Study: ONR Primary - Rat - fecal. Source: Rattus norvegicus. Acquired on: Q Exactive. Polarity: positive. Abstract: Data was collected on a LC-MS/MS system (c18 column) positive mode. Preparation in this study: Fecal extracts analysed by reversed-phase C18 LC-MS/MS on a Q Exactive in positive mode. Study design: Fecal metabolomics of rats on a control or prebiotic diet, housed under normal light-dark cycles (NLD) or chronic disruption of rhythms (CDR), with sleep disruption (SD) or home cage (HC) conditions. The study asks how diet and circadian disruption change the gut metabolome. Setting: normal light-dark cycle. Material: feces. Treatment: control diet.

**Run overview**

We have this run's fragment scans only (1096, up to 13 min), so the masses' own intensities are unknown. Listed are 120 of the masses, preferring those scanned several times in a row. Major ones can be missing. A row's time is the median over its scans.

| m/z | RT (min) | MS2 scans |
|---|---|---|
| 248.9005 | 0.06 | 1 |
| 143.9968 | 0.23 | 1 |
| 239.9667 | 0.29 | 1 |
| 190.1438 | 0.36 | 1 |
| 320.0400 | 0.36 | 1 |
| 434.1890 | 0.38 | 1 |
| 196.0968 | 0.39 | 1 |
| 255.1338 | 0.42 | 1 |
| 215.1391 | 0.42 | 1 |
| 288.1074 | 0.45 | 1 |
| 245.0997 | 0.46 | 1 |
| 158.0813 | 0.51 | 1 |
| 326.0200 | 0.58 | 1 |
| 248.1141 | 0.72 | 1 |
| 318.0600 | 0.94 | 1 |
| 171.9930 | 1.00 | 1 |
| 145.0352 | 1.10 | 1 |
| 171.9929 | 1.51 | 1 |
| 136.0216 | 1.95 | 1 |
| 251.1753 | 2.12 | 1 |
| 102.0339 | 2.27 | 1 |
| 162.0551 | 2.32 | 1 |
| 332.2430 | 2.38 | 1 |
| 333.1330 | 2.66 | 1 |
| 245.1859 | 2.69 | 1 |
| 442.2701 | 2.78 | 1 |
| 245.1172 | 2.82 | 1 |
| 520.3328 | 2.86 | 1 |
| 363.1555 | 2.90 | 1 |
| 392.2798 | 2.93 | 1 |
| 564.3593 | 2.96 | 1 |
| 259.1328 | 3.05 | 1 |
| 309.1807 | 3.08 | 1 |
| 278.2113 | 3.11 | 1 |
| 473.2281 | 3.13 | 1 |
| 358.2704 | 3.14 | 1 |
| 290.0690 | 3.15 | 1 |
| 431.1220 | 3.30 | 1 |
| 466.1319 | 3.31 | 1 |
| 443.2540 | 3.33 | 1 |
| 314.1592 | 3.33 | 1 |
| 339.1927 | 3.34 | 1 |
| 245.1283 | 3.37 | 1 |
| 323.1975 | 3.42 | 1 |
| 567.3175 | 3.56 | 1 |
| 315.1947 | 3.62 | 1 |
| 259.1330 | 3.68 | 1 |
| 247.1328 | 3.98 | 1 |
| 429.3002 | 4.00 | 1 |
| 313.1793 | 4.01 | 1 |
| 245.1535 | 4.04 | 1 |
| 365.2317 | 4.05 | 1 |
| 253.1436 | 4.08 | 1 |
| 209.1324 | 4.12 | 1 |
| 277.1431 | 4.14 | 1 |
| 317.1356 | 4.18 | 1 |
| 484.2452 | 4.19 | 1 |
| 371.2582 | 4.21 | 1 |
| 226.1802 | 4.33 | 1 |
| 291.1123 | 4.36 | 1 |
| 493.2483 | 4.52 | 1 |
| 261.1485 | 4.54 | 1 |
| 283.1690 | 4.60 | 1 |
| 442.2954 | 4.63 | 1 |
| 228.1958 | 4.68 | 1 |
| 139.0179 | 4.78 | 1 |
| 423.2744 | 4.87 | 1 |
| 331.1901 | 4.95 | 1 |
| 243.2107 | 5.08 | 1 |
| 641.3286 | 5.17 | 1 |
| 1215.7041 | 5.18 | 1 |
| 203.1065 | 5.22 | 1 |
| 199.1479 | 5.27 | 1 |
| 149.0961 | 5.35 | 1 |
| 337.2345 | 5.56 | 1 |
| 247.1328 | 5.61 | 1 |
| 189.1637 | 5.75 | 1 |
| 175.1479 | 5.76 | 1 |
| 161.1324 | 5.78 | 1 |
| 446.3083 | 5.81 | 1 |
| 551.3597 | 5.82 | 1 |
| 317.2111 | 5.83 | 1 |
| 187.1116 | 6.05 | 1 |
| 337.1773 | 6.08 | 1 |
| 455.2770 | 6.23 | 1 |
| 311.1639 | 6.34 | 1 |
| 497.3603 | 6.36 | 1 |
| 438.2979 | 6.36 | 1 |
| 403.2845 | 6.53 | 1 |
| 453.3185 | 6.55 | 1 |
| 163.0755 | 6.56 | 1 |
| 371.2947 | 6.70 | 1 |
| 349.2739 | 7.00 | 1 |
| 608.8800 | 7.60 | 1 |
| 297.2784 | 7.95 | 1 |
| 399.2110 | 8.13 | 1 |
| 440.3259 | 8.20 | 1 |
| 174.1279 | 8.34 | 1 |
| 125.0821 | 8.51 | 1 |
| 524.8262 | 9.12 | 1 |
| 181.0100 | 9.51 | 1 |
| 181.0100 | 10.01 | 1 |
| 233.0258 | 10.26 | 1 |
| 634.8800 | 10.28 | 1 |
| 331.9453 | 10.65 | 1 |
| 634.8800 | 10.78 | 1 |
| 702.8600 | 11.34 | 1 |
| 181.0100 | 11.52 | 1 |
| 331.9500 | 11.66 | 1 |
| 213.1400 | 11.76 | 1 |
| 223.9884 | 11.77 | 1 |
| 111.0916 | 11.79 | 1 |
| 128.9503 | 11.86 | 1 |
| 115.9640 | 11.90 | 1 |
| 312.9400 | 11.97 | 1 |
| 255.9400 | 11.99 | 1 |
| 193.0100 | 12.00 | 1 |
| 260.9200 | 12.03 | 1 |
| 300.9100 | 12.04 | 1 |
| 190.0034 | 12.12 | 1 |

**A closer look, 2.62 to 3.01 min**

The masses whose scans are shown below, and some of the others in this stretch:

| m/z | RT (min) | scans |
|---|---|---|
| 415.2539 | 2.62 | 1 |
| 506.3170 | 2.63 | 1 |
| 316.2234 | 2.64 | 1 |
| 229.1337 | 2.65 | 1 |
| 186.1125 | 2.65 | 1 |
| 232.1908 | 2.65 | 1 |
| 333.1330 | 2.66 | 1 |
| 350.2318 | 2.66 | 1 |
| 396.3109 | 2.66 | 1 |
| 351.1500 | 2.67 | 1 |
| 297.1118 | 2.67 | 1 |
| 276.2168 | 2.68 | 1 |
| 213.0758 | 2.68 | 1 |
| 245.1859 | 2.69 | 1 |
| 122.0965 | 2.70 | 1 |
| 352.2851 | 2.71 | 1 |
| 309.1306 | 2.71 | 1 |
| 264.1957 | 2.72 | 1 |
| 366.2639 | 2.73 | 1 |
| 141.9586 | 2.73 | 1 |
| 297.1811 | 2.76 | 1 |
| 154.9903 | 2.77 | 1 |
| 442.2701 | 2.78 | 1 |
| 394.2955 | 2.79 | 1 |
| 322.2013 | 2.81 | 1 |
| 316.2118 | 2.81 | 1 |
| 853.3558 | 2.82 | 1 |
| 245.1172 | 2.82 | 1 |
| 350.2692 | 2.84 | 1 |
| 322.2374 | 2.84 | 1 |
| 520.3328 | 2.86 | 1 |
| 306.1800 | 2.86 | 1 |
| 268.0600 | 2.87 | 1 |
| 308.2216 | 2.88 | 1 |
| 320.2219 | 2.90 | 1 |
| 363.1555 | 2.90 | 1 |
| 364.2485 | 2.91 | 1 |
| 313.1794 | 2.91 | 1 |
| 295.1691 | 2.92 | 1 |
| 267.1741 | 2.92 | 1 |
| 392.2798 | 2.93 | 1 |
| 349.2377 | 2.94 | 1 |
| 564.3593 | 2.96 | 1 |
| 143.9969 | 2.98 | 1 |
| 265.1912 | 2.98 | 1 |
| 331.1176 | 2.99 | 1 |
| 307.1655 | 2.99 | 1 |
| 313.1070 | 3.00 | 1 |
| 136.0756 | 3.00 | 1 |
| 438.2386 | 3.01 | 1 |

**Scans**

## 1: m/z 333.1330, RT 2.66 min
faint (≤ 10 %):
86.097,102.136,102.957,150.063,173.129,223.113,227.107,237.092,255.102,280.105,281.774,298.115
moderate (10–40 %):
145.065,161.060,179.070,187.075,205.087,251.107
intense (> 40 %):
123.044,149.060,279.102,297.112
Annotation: Composition C18H21O6+; not identified further. Estimated probability 1.00.
Annotated peaks:
- 297.112 C18H17O4+
- 279.102 C18H15O3+
- 255.102 C16H15O3+
- 251.107 C17H15O2+
- 237.092 C16H13O2+
- 227.107 C15H15O2+
- 205.087 C12H13O3+
- 187.075 C12H11O2+
- 179.070 C10H11O3+
- 161.060 C10H9O2+
- 149.060 C9H9O2+
- 145.065 C10H9O+
- 123.044 C7H7O2+

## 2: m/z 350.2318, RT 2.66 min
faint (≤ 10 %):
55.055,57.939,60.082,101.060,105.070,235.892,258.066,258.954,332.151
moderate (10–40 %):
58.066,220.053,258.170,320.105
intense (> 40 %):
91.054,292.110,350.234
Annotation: Low-mass fragments fit 105.070 C8H9+, 101.060 C5H9O2+, 91.054 C7H7+, 58.066 C3H8N+, 55.055 C4H7+. Commonly read as 91.054 (benzyl or tropylium), though other structures fit.

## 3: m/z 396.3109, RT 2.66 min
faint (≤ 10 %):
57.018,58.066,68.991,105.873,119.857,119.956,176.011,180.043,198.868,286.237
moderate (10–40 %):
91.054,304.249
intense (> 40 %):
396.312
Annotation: Tentative composition C23H42NO4+. Estimated probability 0.79.
Annotated peaks:
- 396.312 precursor
- 304.249 C16H34NO4+
- 286.237 C16H32NO3+
- 91.054 C7H7+
- 58.066 C3H8N+

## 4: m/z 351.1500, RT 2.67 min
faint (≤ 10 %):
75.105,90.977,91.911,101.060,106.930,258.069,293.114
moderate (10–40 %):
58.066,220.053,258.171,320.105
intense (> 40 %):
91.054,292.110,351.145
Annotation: Low-mass fragments fit 101.060 C5H9O2+, 91.054 C7H7+, 58.066 C3H8N+. Commonly read as 91.054 (benzyl or tropylium), though other structures fit.

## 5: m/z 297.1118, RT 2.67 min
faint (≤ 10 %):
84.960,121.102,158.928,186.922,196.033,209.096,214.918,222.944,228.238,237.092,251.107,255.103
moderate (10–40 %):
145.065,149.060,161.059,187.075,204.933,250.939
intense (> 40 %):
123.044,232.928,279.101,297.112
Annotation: Ion C18H17O4+, likely [M+H]+ of C18H16O4; structure open. Estimated probability 0.72.
Annotated peaks:
- 297.112 precursor
- 279.101 C18H15O3+
- 255.103 C16H15O3+
- 251.107 C17H15O2+
- 237.092 C16H13O2+
- 209.096 C15H13O+
- 187.075 C12H11O2+
- 161.059 C10H9O2+
- 149.060 C9H9O2+
- 145.065 C10H9O+
- 123.044 C7H7O2+

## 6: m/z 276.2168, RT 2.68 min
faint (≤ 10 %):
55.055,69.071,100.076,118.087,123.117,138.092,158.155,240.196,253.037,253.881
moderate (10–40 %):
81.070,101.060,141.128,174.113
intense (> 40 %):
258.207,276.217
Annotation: Ion C14H30NO4+, likely [M+H]+ of C14H29NO4; structure open. Estimated probability 0.85.
Annotated peaks:
- 276.217 precursor
- 258.207 C14H28NO3+
- 240.196 C14H26NO2+
- 174.113 C8H16NO3+
- 158.155 C9H20NO+
- 141.128 C9H17O+
- 138.092 C8H12NO+
- 123.117 C9H15+
- 118.087 C5H12NO2+
- 101.060 C5H9O2+
- 100.076 C5H10NO+
- 81.070 C6H9+
- 69.071 C5H9+
- 55.055 C4H7+

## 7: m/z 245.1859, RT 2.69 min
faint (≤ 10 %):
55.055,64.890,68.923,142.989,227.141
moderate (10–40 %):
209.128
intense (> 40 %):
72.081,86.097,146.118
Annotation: Ion C12H25N2O3+, likely [M+H]+ of C12H24N2O3; structure open. Estimated probability 0.97.
Annotated peaks:
- 146.118 C7H16NO2+
- 86.097 C5H12N+
- 72.081 C4H10N+
- 55.055 C4H7+

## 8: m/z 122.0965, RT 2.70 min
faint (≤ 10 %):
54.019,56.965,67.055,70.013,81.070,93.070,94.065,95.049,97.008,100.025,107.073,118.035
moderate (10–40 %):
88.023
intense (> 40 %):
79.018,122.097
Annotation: Composition C8H12N+; not identified further. This scan alone may not settle the call.

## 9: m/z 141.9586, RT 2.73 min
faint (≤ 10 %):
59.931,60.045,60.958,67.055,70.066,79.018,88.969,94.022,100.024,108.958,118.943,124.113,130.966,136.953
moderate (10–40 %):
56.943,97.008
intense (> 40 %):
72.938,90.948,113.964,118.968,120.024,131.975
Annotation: Likely inorganic or metal-containing ion. Estimated probability 0.80.

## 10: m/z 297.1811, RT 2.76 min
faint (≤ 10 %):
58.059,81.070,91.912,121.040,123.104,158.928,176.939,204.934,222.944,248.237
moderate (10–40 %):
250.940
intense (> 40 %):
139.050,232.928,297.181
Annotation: Tentative composition C15H25N2O4+. This ion alone may not settle the call. Estimated probability 0.59.
Annotated peaks:
- 297.181 precursor
- 139.050 C6H7N2O2+
- 121.040 C6H5N2O+
- 81.070 C6H9+

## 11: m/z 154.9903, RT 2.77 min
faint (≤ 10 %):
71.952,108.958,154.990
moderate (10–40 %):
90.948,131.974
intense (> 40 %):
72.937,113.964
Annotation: Likely inorganic or metal-containing ion. Estimated probability 0.80.

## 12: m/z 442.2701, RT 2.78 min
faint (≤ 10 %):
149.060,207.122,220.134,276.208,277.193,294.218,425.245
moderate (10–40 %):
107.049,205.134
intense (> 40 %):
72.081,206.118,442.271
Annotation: Ion C25H36N3O4+, likely [M+H]+ of C25H35N3O4; structure open. Estimated probability 0.97. Likely class: Phenols.
Candidates for C25H35N3O4 [M+H]+, with the chance of each:
- NCCCCN(CCCNC(=O)CCc1ccc(O)cc1)C(=O)CCc1ccc(O)cc1 (in silico) (17%)
- O=C(CCc1ccc(O)cc1)NCCCCNCCCNC(=O)CCc1ccc(O)cc1 (in silico) (3%)
- none of these (80%)
Annotated peaks:
- 442.271 precursor
- 294.218 C16H28N3O2+
- 276.208 C16H26N3O+
- 206.118 C12H16NO2+
- 205.134 C12H17N2O+
- 149.060 C9H9O2+
- 107.049 C7H7O+
- 72.081 C4H10N+

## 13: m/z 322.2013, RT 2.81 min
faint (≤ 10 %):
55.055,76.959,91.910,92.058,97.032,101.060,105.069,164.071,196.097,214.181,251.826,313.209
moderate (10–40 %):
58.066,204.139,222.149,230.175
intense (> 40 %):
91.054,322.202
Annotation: Composition C18H28NO4+; not identified further. Estimated probability 0.99.
Annotated peaks:
- 322.202 precursor
- 230.175 C12H24NO3+
- 222.149 C13H20NO2+
- 214.181 C12H24NO2+
- 204.139 C13H18NO+
- 196.097 C10H14NO3+
- 164.071 C9H10NO2+
- 101.060 C5H9O2+
- 91.054 C7H7+
- 58.066 C3H8N+

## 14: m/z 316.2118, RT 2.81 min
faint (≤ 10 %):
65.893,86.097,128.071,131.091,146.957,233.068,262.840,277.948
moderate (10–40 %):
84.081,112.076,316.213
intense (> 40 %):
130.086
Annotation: Ion C16H30NO5+, likely [M+H]+ of C16H29NO5; structure open. Estimated probability 0.72.
Annotated peaks:
- 316.213 precursor
- 130.086 C6H12NO2+
- 112.076 C6H10NO+
- 86.097 C5H12N+
- 84.081 C5H10N+

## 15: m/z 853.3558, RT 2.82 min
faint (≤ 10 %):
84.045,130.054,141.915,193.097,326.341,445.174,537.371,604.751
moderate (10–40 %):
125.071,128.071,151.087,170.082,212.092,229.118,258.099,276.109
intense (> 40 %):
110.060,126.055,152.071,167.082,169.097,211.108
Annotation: Tentative composition C35H57N4O20+. Estimated probability 0.57.
Annotated peaks:
- 537.371 C33H49N2O4+
- 276.109 C11H18NO7+
- 258.099 C11H16NO6+
- 229.118 C10H17N2O4+
- 212.092 C10H14NO4+
- 211.108 C10H15N2O3+
- 193.097 C10H13N2O2+
- 170.082 C8H12NO3+
- 169.097 C8H13N2O2+
- 167.082 C8H11N2O2+
- 152.071 C8H10NO2+
- 151.087 C8H11N2O+
- 128.071 C6H10NO2+
- 126.055 C6H8NO2+
- 125.071 C6H9N2O+
- 110.060 C6H8NO+
- 84.045 C4H6NO+

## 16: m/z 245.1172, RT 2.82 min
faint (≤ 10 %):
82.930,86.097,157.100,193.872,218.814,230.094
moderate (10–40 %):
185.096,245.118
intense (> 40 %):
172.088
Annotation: Ion C15H17O3+, likely [M+H]+ of C15H16O3; structure open. Estimated probability 0.89.
Annotated peaks:
- 245.118 precursor
- 185.096 C13H13O+
- 172.088 C12H12O+•

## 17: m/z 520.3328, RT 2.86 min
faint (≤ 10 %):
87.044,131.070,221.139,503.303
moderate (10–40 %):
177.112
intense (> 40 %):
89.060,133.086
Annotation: undecaethylene glycol, C22H46O12, [M+NH4]+, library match (level 2). SMILES OCCOCCOCCOCCOCCOCCOCCOCCOCCOCCOCCO Isomers are not excluded. (Organic oxygen compounds / Organooxygen compounds).
Annotated peaks:
- 221.139 C10H21O5+
- 177.112 C8H17O4+
- 133.086 C6H13O3+
- 131.070 C6H11O3+
- 89.060 C4H9O2+
- 87.044 C4H7O2+

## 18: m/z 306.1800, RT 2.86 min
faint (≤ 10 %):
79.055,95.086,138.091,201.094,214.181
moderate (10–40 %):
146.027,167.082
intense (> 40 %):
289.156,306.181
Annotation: Tentative composition C16H24N3O3+. Estimated probability 0.65.
Annotated peaks:
- 306.181 precursor
- 289.156 C16H21N2O3+
- 167.082 C8H11N2O2+
- 138.091 C8H12NO+
- 95.086 C7H11+
- 79.055 C6H7+

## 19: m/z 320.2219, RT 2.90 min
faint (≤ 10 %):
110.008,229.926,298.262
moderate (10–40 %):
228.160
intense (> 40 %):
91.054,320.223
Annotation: Ion C19H30NO3+, likely [M+H]+ of C19H29NO3; structure open. Estimated probability 0.82.
Annotated peaks:
- 320.223 precursor
- 228.160 C12H22NO3+
- 91.054 C7H7+

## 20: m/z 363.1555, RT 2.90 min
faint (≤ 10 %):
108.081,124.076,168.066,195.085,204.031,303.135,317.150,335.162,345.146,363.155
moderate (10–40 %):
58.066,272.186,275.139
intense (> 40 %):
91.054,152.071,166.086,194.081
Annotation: Tentative composition C18H23N2O6+. Estimated probability 0.50.
Annotated peaks:
- 363.155 precursor
- 345.146 C18H21N2O5+
- 303.135 C16H19N2O4+
- 275.139 C15H19N2O3+
- 194.081 C10H12NO3+
- 166.086 C9H12NO2+
- 152.071 C8H10NO2+
- 91.054 C7H7+
- 58.066 C3H8N+

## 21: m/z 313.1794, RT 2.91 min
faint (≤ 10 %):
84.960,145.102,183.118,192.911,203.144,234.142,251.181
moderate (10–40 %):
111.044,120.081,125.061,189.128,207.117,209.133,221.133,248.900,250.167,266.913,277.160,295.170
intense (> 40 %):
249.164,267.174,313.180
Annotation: Formula only (level 4): ion C20H25O3+; adduct uncertain.
Annotated peaks:
- 313.180 precursor
- 295.170 C20H23O2+
- 277.160 C20H21O+
- 267.174 C19H23O+
- 251.181 C19H23+
- 249.164 C19H21+
- 221.133 C17H17+
- 209.133 C16H17+
- 207.117 C16H15+
- 203.144 C14H19O+
- 189.128 C13H17O+
- 183.118 C14H15+
- 145.102 C11H13+
- 125.061 C7H9O2+
- 111.044 C6H7O2+

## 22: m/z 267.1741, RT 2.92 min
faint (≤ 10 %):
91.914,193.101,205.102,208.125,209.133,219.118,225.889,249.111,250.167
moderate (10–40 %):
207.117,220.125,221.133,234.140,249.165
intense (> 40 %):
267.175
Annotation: Composition C19H23O+; not identified further. Estimated probability 0.99.
Annotated peaks:
- 267.175 precursor
- 249.165 C19H21+
- 234.140 C18H18+•
- 221.133 C17H17+
- 220.125 C17H16+•
- 219.118 C17H15+
- 209.133 C16H17+
- 208.125 C16H16+•
- 207.117 C16H15+
- 205.102 C16H13+
- 193.101 C15H13+

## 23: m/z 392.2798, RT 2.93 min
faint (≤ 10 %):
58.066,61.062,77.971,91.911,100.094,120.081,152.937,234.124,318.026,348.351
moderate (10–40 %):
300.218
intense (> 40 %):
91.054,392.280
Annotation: Tentative composition C23H38NO4+. Estimated probability 0.76.
Candidates for C23H37NO4 [M+H]+, with the chance of each:
- undecyl 2-[methyl(phenylmethoxycarbonyl)amino]propanoate, CCCCCCCCCCCOC(=O)C(C)N(C)C(=O)OCc1ccccc1 (8%)
- dodecyl 3-(phenylmethoxycarbonylamino)propanoate, CCCCCCCCCCCCOC(=O)CCNC(=O)OCc1ccccc1 (3%)
- none of these (89%)
Annotated peaks:
- 392.280 precursor
- 300.218 C16H30NO4+
- 120.081 C8H10N+
- 91.054 C7H7+
- 58.066 C3H8N+

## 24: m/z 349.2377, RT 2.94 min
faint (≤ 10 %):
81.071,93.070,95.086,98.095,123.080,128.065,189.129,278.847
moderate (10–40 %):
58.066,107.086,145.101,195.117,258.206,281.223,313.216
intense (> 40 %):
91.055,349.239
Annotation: Composition C21H33O4+; not identified further. Estimated probability 0.94.
Candidates for C21H32O4 [M+H]+, with the chance of each:
- C=C1C(=O)C23C(O)CC4C(C)(C)CCC(O)C4(CO)C2CCC1C3C (5%)
- C=C1C(=O)C23C(O)CC4C(C)(CC)CCC(O)C4(C)C2CCC1C3O (4%)
- C=C1C(=O)C23C(O)CC4C(C)(CC)CCCC4(CO)C2CCC1C3O (3%)
- none of these (88%)
Annotated peaks:
- 349.239 precursor
- 313.216 C21H29O2+
- 189.129 C13H17O+
- 145.101 C11H13+
- 123.080 C8H11O+
- 107.086 C8H11+
- 95.086 C7H11+
- 93.070 C7H9+
- 91.055 C7H7+
- 81.071 C6H9+

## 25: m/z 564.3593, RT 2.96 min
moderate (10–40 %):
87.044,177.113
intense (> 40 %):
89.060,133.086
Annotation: C24H50O13, seen as [M+NH4]+. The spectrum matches dodecaethylene glycol, C(COCCOCCOCCOCCOCCOCCO)OCCOCCOCCOCCOCCO (MSI level 2). Class: Organooxygen compounds.
Annotated peaks:
- 177.113 C8H17O4+
- 133.086 C6H13O3+
- 89.060 C4H9O2+
- 87.044 C4H7O2+

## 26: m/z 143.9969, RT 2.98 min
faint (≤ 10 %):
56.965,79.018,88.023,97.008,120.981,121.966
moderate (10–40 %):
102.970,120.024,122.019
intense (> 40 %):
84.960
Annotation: Likely inorganic or metal-containing ion. This scan alone may not settle the call. Estimated probability 0.78.

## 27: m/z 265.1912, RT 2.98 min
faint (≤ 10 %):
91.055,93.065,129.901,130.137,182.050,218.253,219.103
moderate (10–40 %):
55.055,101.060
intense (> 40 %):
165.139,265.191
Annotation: Tentative composition C15H25N2O2+. Estimated probability 0.63.
Annotated peaks:
- 265.191 precursor
- 165.139 C10H17N2+
- 101.060 C5H9O2+
- 93.065 C2H9N2O2+
- 91.055 C7H7+
- 55.055 C4H7+

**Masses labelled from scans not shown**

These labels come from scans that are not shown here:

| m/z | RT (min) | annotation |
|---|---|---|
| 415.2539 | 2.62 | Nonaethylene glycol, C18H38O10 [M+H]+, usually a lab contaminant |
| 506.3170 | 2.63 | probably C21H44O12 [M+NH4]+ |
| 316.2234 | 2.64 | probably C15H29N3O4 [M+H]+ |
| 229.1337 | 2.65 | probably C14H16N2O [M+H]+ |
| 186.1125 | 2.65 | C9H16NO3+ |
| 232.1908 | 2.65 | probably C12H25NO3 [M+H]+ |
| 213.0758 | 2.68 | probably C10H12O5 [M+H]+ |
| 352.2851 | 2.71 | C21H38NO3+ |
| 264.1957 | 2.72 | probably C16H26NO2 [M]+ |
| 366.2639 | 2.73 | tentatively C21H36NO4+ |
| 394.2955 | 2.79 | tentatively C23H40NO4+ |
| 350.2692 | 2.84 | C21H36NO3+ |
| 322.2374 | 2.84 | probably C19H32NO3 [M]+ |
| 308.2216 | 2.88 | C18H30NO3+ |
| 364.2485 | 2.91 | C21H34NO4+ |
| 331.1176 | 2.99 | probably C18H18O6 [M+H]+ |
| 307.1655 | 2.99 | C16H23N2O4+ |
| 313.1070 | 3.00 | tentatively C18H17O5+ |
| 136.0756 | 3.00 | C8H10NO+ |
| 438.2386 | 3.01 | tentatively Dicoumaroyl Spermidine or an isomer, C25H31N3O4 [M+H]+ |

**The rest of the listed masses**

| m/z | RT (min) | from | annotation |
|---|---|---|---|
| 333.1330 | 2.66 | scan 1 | C18H21O6+ |
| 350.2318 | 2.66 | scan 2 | unknown |
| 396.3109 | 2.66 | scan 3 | tentatively C23H42NO4+ |
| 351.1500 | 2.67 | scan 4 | unknown |
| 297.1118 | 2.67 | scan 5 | probably C18H16O4 [M+H]+ |
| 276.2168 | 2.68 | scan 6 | probably C14H29NO4 [M+H]+ |
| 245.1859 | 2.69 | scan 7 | probably C12H24N2O3 [M+H]+ |
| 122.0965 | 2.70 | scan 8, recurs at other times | probably C8H12N+ (perhaps background, or a peak's tail) |
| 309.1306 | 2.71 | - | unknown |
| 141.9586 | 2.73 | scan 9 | probably an inorganic or metal-containing ion |
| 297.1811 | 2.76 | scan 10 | tentatively C15H25N2O4+ |
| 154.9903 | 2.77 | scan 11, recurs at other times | probably an inorganic or metal-containing ion (perhaps background, or a peak's tail) |
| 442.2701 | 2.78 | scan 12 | probably C25H35N3O4 [M+H]+ |
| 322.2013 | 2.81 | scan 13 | C18H28NO4+ |
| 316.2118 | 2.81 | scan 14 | probably C16H29NO5 [M+H]+ |
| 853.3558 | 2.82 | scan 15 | tentatively C35H57N4O20+ |
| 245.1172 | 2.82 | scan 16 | probably C15H16O3 [M+H]+ |
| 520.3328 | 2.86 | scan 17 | putatively undecaethylene glycol, C22H46O12 [M+NH4]+, usually a lab contaminant |
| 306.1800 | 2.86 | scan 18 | tentatively C16H24N3O3+ |
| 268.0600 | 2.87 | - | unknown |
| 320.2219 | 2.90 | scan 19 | probably C19H29NO3 [M+H]+ |
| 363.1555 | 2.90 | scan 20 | tentatively C18H23N2O6+ |
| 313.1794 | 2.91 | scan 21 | C20H25O3+ |
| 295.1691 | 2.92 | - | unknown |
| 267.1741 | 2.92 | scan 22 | C19H23O+ |
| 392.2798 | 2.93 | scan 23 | tentatively C23H38NO4+ |
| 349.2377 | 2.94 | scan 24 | C21H33O4+ |
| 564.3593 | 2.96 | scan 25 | putatively dodecaethylene glycol, C24H50O13 [M+NH4]+, usually a lab contaminant |
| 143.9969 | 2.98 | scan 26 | probably an inorganic or metal-containing ion |
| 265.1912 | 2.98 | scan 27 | tentatively C15H25N2O2+ |